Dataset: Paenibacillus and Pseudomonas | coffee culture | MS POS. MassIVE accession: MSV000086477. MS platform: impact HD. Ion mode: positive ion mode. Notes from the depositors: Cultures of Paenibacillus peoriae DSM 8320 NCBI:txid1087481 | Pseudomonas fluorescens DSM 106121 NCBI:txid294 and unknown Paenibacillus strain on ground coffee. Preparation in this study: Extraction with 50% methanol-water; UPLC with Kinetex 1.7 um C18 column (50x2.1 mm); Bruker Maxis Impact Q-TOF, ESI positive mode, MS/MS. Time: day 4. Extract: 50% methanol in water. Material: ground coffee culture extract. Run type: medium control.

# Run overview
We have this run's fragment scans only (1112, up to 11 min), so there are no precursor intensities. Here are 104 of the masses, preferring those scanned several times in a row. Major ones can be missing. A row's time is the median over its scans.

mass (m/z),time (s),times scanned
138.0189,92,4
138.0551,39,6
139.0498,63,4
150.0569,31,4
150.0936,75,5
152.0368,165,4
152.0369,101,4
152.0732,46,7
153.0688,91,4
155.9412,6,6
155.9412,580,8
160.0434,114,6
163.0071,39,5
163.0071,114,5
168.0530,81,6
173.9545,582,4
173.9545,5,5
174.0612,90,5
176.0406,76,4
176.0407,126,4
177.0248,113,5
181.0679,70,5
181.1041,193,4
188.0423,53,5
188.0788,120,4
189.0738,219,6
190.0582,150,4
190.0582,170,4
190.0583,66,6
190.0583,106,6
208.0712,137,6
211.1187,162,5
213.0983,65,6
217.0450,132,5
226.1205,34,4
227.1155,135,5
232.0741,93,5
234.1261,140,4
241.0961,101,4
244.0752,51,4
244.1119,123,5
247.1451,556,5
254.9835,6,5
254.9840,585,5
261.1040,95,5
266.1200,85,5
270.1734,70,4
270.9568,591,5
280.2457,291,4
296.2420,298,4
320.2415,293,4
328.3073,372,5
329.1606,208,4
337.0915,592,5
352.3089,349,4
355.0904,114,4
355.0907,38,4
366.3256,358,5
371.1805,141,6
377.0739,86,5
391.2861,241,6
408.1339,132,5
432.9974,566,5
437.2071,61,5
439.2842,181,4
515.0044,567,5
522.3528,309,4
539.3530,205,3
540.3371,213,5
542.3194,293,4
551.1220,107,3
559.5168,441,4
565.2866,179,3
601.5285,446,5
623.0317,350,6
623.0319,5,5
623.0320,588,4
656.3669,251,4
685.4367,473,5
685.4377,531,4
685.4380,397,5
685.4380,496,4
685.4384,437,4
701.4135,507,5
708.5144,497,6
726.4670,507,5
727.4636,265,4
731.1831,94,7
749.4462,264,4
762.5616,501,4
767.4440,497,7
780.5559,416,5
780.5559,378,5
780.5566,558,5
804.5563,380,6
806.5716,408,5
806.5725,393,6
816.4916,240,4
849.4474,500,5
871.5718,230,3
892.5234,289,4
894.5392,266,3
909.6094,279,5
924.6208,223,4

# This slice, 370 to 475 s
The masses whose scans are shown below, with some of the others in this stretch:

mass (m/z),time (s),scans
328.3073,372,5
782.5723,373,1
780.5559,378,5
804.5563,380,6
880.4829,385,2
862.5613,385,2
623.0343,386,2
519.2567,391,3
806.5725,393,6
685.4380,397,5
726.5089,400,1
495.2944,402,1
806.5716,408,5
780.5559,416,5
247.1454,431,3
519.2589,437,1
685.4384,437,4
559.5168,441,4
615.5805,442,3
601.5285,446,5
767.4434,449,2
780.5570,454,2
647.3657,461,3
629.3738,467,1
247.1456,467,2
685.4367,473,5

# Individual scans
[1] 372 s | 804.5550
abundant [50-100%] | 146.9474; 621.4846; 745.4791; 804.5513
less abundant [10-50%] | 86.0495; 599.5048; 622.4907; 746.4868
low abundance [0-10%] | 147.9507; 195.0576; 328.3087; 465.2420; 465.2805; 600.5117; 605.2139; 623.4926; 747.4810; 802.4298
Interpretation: Tentative composition C44H80NNaO8P+. Likely class: Glycerophospholipids.
Peak formulas, by exact mass:
  m/z 804.5513 C44H80NNaO8P+ precursor
  m/z 746.4868 C41H72NaO8P+•
  m/z 745.4791 C41H71NaO8P+ (C3H9N lost)
  m/z 465.2420 C25H38O6P+
  m/z 146.9474 C3O5P+

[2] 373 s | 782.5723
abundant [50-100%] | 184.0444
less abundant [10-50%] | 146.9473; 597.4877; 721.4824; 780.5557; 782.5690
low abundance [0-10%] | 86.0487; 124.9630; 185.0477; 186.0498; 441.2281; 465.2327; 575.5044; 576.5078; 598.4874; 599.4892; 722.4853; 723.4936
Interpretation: Tentative composition C44H81NO8P+. Another ion of the same compound would help confirm this.

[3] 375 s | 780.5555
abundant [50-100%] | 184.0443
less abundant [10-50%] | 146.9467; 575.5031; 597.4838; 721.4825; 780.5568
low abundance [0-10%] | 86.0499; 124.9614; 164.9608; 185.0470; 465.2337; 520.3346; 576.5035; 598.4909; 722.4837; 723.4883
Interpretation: Tentative composition C42H80NNaO8P+.

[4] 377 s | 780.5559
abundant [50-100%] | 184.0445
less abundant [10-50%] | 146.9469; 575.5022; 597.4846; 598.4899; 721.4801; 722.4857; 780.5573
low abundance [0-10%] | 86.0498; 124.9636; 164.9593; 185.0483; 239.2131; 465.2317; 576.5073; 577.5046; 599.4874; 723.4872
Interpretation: Tentative composition C42H80NNaO8P+. Likely class: Glycerophospholipids.
Peak formulas, by exact mass:
  m/z 780.5573 C42H80NNaO8P+ precursor
  m/z 721.4801 C39H71NaO8P+ (C3H9N lost)
  m/z 146.9469 C3O5P+

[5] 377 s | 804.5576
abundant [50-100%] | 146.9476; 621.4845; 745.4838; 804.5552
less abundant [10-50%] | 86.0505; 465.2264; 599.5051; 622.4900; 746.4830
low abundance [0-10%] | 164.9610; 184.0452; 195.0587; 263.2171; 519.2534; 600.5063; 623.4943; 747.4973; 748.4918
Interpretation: Tentative composition C44H80NNaO8P+. Likely class: Glycerophospholipids.
Peak formulas, by exact mass:
  m/z 804.5552 C44H80NNaO8P+ precursor
  m/z 748.4918 C40H72NNaO8P+ (C4H8 lost)
  m/z 747.4973 C41H73NaO8P+ (C3H7N lost)
  m/z 746.4830 C41H72NaO8P+•
  m/z 465.2264 C22H37NNaO6P+•
  m/z 146.9476 C3O5P+

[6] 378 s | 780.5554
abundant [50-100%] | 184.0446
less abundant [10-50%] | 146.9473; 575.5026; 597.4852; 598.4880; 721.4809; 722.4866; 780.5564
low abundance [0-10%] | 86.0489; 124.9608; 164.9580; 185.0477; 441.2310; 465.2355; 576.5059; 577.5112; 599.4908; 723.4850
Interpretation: Tentative composition C42H80NNaO8P+. Likely class: Glycerophospholipids.
Peak formulas, by exact mass:
  m/z 780.5564 C42H80NNaO8P+ precursor
  m/z 721.4809 C39H71NaO8P+ (C3H9N lost)
  m/z 146.9473 C3O5P+

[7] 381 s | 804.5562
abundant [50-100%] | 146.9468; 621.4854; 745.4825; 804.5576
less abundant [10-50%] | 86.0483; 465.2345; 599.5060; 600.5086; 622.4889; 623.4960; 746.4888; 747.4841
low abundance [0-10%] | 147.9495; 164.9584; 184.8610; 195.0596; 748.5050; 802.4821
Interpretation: Tentative composition C44H80NNaO8P+. Likely class: Glycerophospholipids.
Peak formulas, by exact mass:
  m/z 804.5576 C44H80NNaO8P+ precursor
  m/z 745.4825 C41H71NaO8P+ (C3H9N lost)
  m/z 164.9584 C3H2O6P+
  m/z 146.9468 C3O5P+

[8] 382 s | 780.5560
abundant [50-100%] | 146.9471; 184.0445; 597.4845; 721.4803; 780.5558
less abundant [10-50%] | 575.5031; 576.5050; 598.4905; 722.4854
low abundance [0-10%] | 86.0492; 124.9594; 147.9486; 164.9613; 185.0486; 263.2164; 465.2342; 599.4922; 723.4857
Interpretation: Tentative composition C42H80NNaO8P+. Likely class: Glycerophospholipids.
Peak formulas, by exact mass:
  m/z 780.5558 C42H80NNaO8P+ precursor
  m/z 721.4803 C39H71NaO8P+ (C3H9N lost)
  m/z 146.9471 C3O5P+

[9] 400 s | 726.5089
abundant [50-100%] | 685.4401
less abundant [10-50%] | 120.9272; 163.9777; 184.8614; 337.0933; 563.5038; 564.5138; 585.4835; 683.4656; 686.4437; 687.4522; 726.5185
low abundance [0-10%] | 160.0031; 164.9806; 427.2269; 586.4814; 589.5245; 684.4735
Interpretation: Tentative composition C38H74NNaO8P+. Some main peaks are unassigned, so the spectrum may be mixed.

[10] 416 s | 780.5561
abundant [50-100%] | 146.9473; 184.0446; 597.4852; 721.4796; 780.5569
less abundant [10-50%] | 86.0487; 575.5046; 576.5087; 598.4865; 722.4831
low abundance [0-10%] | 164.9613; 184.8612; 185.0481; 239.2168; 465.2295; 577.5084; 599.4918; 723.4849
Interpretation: Tentative composition C42H80NNaO8P+. Likely class: Glycerophospholipids.
Peak formulas, by exact mass:
  m/z 780.5569 C42H80NNaO8P+ precursor
  m/z 721.4796 C39H71NaO8P+ (C3H9N lost)
  m/z 146.9473 C3O5P+

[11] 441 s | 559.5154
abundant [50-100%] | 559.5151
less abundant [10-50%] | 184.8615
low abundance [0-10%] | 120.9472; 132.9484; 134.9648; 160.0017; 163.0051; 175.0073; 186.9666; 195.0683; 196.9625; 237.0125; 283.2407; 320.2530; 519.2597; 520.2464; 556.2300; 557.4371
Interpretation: Likely inorganic or metal-containing ion. A better scan would help confirm this.

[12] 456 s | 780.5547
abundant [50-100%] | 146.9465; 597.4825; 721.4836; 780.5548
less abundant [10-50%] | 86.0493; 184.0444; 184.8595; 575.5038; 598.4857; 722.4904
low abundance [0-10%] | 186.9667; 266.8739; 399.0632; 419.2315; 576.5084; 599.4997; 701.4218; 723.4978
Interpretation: Tentative composition C42H80NNaO8P+. Likely class: Glycerophospholipids.
Peak formulas, by exact mass:
  m/z 780.5548 C42H80NNaO8P+ precursor
  m/z 722.4904 C39H72NaO8P+•
  m/z 146.9465 CHNaO5P+

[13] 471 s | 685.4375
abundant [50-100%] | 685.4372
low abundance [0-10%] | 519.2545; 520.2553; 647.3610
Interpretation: Tentative composition C42H63NaO4P+. Another ion of the same compound would help confirm this.

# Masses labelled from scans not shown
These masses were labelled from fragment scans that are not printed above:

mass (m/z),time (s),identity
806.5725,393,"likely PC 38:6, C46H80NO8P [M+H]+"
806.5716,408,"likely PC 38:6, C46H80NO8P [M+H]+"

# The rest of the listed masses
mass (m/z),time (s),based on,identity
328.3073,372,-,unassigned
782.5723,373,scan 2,tentatively C44H81NO8P+
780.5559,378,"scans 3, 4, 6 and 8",tentatively C42H80NNaO8P+
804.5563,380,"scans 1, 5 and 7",tentatively C44H80NNaO8P+
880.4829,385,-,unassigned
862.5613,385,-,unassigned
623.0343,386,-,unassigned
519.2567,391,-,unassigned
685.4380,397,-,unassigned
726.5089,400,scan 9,tentatively C38H74NNaO8P+ (the spectrum may be mixed)
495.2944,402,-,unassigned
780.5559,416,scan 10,tentatively C42H80NNaO8P+
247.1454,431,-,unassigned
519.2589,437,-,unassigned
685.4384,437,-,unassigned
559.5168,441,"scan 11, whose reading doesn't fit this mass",unassigned
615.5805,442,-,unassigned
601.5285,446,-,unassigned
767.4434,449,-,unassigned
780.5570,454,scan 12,tentatively C42H80NNaO8P+
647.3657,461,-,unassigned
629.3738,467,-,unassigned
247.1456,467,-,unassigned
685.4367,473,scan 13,tentatively C42H63NaO4P+